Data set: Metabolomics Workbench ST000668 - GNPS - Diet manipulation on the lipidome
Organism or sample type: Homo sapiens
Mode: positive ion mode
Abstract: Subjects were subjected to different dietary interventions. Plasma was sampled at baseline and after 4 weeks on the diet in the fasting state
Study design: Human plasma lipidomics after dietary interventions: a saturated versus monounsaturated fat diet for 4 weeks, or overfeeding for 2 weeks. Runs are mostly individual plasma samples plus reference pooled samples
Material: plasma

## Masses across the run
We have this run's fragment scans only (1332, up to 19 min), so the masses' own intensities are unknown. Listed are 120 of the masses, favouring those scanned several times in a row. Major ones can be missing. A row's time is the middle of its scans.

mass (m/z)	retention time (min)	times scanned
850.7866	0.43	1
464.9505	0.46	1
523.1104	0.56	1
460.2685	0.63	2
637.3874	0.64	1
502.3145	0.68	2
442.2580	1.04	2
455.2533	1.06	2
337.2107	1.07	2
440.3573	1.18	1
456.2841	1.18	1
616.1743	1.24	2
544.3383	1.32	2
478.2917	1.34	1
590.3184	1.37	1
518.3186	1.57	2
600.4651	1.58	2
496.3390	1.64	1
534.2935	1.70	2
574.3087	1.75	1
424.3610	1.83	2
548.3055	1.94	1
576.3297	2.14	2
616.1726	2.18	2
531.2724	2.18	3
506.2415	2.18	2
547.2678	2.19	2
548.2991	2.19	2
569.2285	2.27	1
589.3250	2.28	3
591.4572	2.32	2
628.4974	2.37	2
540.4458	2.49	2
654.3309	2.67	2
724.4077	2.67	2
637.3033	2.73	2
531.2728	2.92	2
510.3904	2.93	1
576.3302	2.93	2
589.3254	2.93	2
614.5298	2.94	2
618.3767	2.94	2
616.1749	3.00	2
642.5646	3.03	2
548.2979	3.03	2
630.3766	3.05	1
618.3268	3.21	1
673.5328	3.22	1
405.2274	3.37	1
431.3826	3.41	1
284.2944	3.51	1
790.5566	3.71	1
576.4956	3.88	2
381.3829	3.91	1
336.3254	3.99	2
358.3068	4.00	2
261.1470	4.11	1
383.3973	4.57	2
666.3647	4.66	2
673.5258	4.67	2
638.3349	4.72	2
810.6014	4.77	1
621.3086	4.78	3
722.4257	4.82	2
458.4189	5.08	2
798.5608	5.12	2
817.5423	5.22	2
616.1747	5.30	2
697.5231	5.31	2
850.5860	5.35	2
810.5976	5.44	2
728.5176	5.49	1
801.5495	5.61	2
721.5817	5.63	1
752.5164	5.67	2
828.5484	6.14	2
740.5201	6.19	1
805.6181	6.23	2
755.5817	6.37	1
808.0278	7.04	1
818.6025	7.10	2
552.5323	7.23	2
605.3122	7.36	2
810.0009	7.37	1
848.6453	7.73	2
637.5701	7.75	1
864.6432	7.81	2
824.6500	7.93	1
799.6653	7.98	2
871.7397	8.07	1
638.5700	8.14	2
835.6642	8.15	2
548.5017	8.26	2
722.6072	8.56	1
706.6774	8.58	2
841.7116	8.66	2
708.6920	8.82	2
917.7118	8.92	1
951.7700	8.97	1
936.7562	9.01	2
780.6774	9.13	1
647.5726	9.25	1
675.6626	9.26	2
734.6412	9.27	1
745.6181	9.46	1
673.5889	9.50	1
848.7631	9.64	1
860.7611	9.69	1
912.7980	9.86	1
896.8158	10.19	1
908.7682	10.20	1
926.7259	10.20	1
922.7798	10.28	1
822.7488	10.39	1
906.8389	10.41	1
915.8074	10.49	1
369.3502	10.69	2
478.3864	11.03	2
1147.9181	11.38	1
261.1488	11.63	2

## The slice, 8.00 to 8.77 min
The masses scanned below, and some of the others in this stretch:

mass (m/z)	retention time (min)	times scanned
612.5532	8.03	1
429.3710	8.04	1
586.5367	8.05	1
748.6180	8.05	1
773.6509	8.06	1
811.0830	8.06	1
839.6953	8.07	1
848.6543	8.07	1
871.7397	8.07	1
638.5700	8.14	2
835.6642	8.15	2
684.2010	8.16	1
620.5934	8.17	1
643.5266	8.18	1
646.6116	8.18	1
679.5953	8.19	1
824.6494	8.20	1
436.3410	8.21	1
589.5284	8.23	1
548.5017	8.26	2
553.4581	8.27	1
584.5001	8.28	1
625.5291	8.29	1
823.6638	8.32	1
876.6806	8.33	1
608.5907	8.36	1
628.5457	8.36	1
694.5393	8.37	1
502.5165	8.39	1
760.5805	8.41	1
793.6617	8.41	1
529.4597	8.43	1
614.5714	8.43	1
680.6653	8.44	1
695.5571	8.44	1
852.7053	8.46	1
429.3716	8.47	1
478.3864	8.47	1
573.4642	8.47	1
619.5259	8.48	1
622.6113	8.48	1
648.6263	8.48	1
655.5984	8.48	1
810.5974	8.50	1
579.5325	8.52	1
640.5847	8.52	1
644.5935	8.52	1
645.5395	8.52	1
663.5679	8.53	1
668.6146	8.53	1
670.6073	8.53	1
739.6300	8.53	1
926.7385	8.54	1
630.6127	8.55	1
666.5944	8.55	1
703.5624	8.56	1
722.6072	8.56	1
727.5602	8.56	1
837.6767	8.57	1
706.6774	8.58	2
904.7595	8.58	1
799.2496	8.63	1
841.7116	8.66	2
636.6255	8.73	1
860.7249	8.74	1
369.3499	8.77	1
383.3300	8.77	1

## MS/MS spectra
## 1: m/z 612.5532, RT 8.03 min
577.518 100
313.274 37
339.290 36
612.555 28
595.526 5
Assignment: Ion C37H74NO5+, likely [M+NH4]+ of C37H70O5; structure open. Estimated probability 0.92. Likely class: Glycerolipids.
Assigned peaks: m/z 313.274 C19H37O3+; m/z 339.290 C21H39O3+; m/z 577.518 C37H69O4+; m/z 595.526 C37H71O5+; m/z 612.555 precursor

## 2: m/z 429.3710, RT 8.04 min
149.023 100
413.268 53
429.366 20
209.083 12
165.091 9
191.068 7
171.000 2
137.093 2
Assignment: Composition C29H49O2+; not identified further. This scan alone may not settle the call. Much of the strong signal is not assigned to this ion.

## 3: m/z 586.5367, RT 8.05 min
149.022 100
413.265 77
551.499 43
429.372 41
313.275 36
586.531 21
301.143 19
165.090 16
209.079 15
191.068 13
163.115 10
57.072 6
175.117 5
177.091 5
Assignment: Lipid: DG 16:0_16:0 (C35H68O5, [M+NH4]+). The spectrum gives chain length, not branching or attachment site.
Assigned peaks: m/z 165.090 C10H13O2+; m/z 177.091 C11H13O2+; m/z 313.275 C19H37O3+

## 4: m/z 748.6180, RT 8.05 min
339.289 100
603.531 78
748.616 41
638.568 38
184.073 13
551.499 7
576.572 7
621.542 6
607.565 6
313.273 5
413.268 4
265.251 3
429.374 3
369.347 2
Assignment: Tentative composition C42H87NO7P+. This scan alone may not settle the call. Estimated probability 0.69.
Assigned peaks: m/z 184.073 C5H15NO4P+; m/z 313.273 C19H37O3+; m/z 339.289 C21H39O3+; m/z 551.499 C35H67O4+; m/z 576.572 C38H74NO2+; m/z 603.531 C39H71O4+; m/z 607.565 C39H75O4+; m/z 748.616 precursor

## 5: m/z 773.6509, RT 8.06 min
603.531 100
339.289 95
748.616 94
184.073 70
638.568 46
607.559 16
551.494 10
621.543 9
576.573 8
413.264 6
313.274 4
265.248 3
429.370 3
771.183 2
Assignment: SM 39:1;O2, C44H89N2O6P, [M+H]+; sphingomyelin by its class-specific fragments.
Assigned peaks: m/z 184.073 C5H15NO4P+; m/z 339.289 C21H39O3+; m/z 576.573 C38H74NO2+

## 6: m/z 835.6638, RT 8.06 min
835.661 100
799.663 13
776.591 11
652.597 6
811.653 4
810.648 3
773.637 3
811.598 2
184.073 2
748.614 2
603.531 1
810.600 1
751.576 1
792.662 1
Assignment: Tentative composition C47H93N2NaO6P+. This scan alone may not settle the call.

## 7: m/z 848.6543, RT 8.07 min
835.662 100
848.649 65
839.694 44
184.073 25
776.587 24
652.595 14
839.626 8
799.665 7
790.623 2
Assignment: Tentative composition C50H91NO7P+. This scan alone may not settle the call. Much of the strong signal is not assigned to this ion.

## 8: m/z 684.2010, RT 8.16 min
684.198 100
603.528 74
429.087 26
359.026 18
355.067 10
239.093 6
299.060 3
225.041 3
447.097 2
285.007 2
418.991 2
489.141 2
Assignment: Likely siloxane background ion. This scan alone may not settle the call. Estimated probability 0.93.

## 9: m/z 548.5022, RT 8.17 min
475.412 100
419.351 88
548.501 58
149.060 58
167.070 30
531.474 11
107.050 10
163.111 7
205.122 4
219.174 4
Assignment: Likely Irganox 1076, CCCCCCCCCCCCCCCCCCOC(=O)CCc1cc(C(C)(C)C)c(O)c(C(C)(C)C)c1 or a close isomer (C35H62O3, [M+NH4]+). Estimated probability 0.77.
Assigned peaks: m/z 149.060 C9H9O2+; m/z 163.111 C11H15O+; m/z 167.070 C9H11O3+; m/z 419.351 C27H47O3+; m/z 475.412 C31H55O3+; m/z 531.474 C35H63O3+; m/z 548.501 precursor

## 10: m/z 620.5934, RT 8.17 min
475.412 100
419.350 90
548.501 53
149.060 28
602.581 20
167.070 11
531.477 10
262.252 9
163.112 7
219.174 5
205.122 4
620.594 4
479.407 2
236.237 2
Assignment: Composition C40H78NO3+; not identified further. This scan alone may not settle the call. Much of the strong signal is not assigned to this ion.

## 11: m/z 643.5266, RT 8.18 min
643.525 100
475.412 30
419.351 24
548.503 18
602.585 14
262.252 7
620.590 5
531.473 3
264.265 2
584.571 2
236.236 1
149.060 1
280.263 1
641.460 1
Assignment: Ion C39H72NaO5+, likely [M+Na]+ of C39H72O5; structure open. Estimated probability 0.72. Likely class: Glycerolipids. This scan alone may not settle the call.
Assigned peaks: m/z 149.060 C9H9O2+; m/z 643.525 precursor

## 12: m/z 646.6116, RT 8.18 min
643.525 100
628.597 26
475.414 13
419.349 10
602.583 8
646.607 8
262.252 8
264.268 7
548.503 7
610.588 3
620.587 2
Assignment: Composition C42H80NO3+; not identified further. Much of the strong signal is not assigned to this ion.

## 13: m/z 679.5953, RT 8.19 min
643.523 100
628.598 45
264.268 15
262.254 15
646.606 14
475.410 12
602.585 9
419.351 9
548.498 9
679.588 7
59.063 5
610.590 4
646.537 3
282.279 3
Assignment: Tentative composition C41H79N2O5+. This ion alone may not settle the call. Much of the strong signal is not assigned to this ion.

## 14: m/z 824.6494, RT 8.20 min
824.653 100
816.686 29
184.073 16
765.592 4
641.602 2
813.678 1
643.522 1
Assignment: ether phosphatidylcholine; PC O-40:4; C48H90NO7P; [M+H]+. Only the total of carbons and double bonds is known.
Assigned peaks: m/z 184.073 C5H15NO4P+; m/z 824.653 precursor

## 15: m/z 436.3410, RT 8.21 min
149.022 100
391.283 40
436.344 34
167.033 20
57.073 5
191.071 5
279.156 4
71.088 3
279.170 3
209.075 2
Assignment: Ion C26H46NO4+, likely [M+NH4]+ of C26H42O4; structure open. This scan alone may not settle the call. Estimated probability 0.86.
Assigned peaks: m/z 149.022 C8H5O3+; m/z 167.033 C8H7O4+; m/z 391.283 C24H39O4+; m/z 436.344 precursor

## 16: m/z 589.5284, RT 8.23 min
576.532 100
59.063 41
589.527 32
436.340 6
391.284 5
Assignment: Composition C37H69N2O3+; not identified further. This ion alone may not settle the call. Much of the strong signal is not assigned to this ion.

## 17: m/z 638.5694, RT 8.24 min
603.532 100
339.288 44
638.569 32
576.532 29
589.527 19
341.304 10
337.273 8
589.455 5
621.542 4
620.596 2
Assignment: Elutes with scan 11, and the two masses fit one molecule, C39H72O5, as [M+Na]+ there and [M+NH4]+ here. The ion is then C39H76NO5+.
Assigned peaks: m/z 337.273 C21H37O3+; m/z 339.288 C21H39O3+; m/z 341.304 C21H41O3+; m/z 576.532 C37H70NO3+; m/z 603.532 C39H71O4+; m/z 621.542 C39H73O5+; m/z 638.569 precursor

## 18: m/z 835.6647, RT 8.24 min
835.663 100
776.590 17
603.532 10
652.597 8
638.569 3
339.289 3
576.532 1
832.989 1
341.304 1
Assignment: A weak lead: SM 44:5;O2, C49H92N2O6P, [M]+. Estimated probability 0.61.
Assigned peaks: m/z 339.289 C21H39O3+; m/z 576.532 C37H70NO3+; m/z 776.590 C46H83NO6P+; m/z 835.663 precursor

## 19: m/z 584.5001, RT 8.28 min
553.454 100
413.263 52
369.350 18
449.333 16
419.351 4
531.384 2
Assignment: Composition C38H66NO3+; not identified further. This scan alone may not settle the call.

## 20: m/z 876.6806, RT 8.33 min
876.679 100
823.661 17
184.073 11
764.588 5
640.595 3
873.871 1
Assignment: [M+H]+ of PC O-44:6, C52H94NO7P (rule-based lipid annotation).
Assigned peaks: m/z 184.073 C5H15NO4P+; m/z 764.588 C49H81O4P+•; m/z 823.661 C49H92O7P+; m/z 876.679 precursor

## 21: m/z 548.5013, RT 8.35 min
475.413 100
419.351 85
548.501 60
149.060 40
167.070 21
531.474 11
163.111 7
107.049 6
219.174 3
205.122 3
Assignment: Composition C35H66NO3+; not identified further. Estimated probability 1.00. Likely class: Fatty Acyls.
Assigned peaks: m/z 107.049 C7H7O+; m/z 149.060 C9H9O2+; m/z 163.111 C11H15O+; m/z 167.070 C9H11O3+; m/z 419.351 C27H47O3+; m/z 475.413 C31H55O3+; m/z 531.474 C35H63O3+; m/z 548.501 precursor

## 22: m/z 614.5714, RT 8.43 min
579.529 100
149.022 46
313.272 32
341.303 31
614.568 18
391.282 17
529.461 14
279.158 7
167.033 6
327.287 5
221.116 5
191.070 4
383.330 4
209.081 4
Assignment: diacylglycerol; DG 16:0_18:0; C37H72O5; [M+NH4]+.
Assigned peaks: m/z 313.272 C19H37O3+; m/z 327.287 C20H39O3+; m/z 341.303 C21H41O3+; m/z 614.568 precursor

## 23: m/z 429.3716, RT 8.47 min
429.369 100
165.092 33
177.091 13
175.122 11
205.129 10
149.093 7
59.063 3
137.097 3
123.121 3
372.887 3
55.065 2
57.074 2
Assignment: Composition C29H49O2+; not identified further. Estimated probability 0.93.
Assigned peaks: m/z 137.097 C9H13O+; m/z 165.092 C10H13O2+; m/z 177.091 C11H13O2+; m/z 429.369 precursor

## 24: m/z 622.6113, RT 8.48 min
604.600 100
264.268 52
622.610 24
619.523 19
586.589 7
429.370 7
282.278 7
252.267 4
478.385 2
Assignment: ceramide; Cer 18:1;O2/22:0; C40H79NO3; [M+H]+.
Assigned peaks: m/z 264.268 C18H34N+; m/z 282.278 C18H36NO+; m/z 586.589 C40H76NO+; m/z 604.600 C40H78NO2+; m/z 622.610 precursor

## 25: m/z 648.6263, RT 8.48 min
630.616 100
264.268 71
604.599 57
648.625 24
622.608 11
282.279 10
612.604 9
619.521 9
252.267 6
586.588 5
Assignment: The fragments point to ceramide: Cer 18:1;O2/24:1, C42H81NO3, [M+H]+.
Assigned peaks: m/z 252.267 C17H34N+; m/z 264.268 C18H34N+; m/z 282.279 C18H36NO+; m/z 586.588 C40H76NO+; m/z 604.599 C40H78NO2+; m/z 612.604 C42H78NO+; m/z 630.616 C42H80NO2+; m/z 648.625 precursor

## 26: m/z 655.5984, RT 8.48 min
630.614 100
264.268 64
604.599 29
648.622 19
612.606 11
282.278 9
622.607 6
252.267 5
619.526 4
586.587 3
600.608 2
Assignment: Likely inorganic or metal-containing ion. Estimated probability 0.80.

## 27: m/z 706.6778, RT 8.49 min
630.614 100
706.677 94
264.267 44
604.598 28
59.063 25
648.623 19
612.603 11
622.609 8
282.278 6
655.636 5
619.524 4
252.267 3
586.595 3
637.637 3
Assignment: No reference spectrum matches. Tentative formulas, best first: C44H88N3O3+ 0.41.

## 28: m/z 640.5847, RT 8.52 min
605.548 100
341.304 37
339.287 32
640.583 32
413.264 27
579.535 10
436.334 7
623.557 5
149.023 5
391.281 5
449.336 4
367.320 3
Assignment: Level 3: DG 18:0_18:1 | C39H74O5 | [M+NH4]+.
Assigned peaks: m/z 339.287 C21H39O3+; m/z 341.304 C21H41O3+; m/z 579.535 C37H71O4+; m/z 605.548 C39H73O4+; m/z 623.557 C39H75O5+; m/z 640.583 precursor

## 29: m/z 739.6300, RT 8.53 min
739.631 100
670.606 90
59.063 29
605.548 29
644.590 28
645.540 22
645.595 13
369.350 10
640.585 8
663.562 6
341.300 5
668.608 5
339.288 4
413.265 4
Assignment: Tentative composition C47H83N2O4+. This ion alone may not settle the call.

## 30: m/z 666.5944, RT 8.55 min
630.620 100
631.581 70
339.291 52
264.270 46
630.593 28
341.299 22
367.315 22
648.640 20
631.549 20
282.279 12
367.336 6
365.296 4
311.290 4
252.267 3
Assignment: Tentative composition C41H80NO5+. This scan alone may not settle the call. Much of the strong signal is not assigned to this ion.

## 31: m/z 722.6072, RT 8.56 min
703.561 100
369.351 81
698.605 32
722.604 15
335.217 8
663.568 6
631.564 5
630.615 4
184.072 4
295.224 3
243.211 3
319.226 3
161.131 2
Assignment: Composition C47H80NO4+; not identified further.

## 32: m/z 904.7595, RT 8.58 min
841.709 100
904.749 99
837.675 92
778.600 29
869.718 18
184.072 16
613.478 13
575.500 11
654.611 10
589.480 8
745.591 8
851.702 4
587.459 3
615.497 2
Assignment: Composition C55H102NO8+; not identified further. Estimated probability 0.91. Likely class: Glycerolipids.
Assigned peaks: m/z 575.500 C37H67O4+; m/z 589.480 C37H65O5+; m/z 841.709 C53H95NO6+•; m/z 869.718 C55H97O7+; m/z 904.749 precursor

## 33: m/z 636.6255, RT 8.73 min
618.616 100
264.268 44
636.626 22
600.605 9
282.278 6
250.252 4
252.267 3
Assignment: Lipid: Cer 18:1;O2/23:0 (C41H81NO3, [M+H]+).
Assigned peaks: m/z 264.268 C18H34N+; m/z 282.278 C18H36NO+; m/z 600.605 C41H78NO+; m/z 618.616 C41H80NO2+; m/z 636.626 precursor

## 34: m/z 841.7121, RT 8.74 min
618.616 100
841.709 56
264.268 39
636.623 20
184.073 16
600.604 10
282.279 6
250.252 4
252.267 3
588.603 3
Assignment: Tentative composition C49H98N2O6P+. Estimated probability 0.65.
Assigned peaks: m/z 184.073 C5H15NO4P+; m/z 250.252 C17H32N+; m/z 264.268 C18H34N+; m/z 282.279 C18H36NO+; m/z 600.604 C41H78NO+; m/z 618.616 C41H80NO2+; m/z 841.709 precursor

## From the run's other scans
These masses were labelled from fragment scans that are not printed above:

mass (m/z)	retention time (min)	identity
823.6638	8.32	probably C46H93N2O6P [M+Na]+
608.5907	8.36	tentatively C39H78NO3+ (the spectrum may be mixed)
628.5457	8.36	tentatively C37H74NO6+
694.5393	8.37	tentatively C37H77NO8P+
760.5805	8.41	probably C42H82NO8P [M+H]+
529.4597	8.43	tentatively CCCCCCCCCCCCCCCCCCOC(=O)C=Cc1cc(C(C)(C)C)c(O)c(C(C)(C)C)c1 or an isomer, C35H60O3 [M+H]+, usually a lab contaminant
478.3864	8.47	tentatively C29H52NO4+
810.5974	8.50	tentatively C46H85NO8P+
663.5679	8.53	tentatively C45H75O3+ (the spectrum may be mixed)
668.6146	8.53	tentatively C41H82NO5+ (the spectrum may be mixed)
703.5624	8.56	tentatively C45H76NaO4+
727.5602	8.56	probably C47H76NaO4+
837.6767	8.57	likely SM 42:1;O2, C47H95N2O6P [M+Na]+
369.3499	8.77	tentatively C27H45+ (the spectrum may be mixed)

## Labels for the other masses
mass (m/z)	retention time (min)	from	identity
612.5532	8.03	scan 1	probably C37H70O5 [M+NH4]+
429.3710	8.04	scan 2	probably C29H49O2+ (the spectrum may be mixed)
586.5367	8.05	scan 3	DG 16:0_16:0, C35H68O5 [M+NH4]+
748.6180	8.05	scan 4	tentatively C42H87NO7P+
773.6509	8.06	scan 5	SM 39:1;O2, C44H89N2O6P [M+H]+
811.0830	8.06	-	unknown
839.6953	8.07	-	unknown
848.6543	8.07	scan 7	tentatively C50H91NO7P+ (the spectrum may be mixed)
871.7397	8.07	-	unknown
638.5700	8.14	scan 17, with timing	probably [M+NH4]+ of the molecule that gives 643.5266 (C39H72O5)
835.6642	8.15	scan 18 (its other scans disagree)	tentatively SM 44:5;O2, C49H92N2O6P [M]+
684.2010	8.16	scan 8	probably a siloxane background ion
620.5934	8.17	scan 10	probably C40H78NO3+ (the spectrum may be mixed)
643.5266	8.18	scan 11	probably C39H72O5 [M+Na]+
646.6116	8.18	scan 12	probably C42H80NO3+ (the spectrum may be mixed)
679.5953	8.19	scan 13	tentatively C41H79N2O5+ (the spectrum may be mixed)
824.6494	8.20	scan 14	PC O-40:4, C48H90NO7P [M+H]+
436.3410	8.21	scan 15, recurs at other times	probably C26H42O4 [M+NH4]+ (perhaps background, or a peak's tail)
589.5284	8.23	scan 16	probably C37H69N2O3+ (the spectrum may be mixed)
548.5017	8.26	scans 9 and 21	likely Irganox 1076 or an isomer, C35H62O3 [M+NH4]+, usually a lab contaminant
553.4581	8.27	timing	probably [M+Na]+ of the molecule that gives 548.5017 (likely Irganox 1076 or an isomer), usually a lab contaminant
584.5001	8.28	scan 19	probably C38H66NO3+
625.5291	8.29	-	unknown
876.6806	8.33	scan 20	PC O-44:6, C52H94NO7P [M+H]+
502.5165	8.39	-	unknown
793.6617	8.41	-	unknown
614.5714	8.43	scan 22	DG 16:0_18:0, C37H72O5 [M+NH4]+
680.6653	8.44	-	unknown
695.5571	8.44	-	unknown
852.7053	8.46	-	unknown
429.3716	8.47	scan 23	C29H49O2+
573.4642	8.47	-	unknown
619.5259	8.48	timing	probably [M+Na]+ of the molecule that gives 614.5714 (DG 16:0_18:0)
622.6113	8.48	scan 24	Cer 18:1;O2/22:0, C40H79NO3 [M+H]+
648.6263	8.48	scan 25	Cer 18:1;O2/24:1, C42H81NO3 [M+H]+
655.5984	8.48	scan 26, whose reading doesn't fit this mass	unknown
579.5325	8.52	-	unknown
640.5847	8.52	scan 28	DG 18:0_18:1, C39H74O5 [M+NH4]+
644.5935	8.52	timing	probably [M+Na]+ of the molecule that gives 622.6113 (Cer 18:1;O2/22:0)
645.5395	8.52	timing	probably [M+Na]+ of the molecule that gives 640.5847 (DG 18:0_18:1)
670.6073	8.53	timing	probably [M+Na]+ of the molecule that gives 648.6263 (Cer 18:1;O2/24:1)
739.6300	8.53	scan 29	tentatively C47H83N2O4+
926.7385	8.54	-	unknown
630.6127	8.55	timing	probably [M+H-H2O]+ of the molecule that gives 648.6263 (Cer 18:1;O2/24:1)
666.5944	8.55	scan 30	tentatively C41H80NO5+ (the spectrum may be mixed)
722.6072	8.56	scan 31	probably C47H80NO4+
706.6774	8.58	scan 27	unknown
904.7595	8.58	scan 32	C55H102NO8+
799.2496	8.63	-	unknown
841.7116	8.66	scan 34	tentatively C49H98N2O6P+
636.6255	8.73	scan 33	Cer 18:1;O2/23:0, C41H81NO3 [M+H]+
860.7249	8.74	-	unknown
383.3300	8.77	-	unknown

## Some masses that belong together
- At 8.18 min, 2 masses probably come from one molecule, C39H72O5: 643.5266 [M+Na]+ and 638.5700 [M+NH4]+.
- At 8.26 min, 2 masses probably come from one molecule, likely Irganox 1076 or an isomer (C35H62O3), usually a lab contaminant: 548.5017 [M+NH4]+ and 553.4581 [M+Na]+.
- At 8.43 min, 2 masses probably come from one molecule, DG 16:0_18:0 (C37H72O5): 614.5714 [M+NH4]+ and 619.5259 [M+Na]+.
- At 8.48 min, 2 masses probably come from one molecule, Cer 18:1;O2/22:0 (C40H79NO3): 622.6113 [M+H]+ and 644.5935 [M+Na]+.
- At 8.48 min, 3 masses probably come from one molecule, Cer 18:1;O2/24:1 (C42H81NO3): 648.6263 [M+H]+, 670.6073 [M+Na]+ and 630.6127 [M+H-H2O]+.
- At 8.52 min, 2 masses probably come from one molecule, DG 18:0_18:1 (C39H74O5): 640.5847 [M+NH4]+ and 645.5395 [M+Na]+.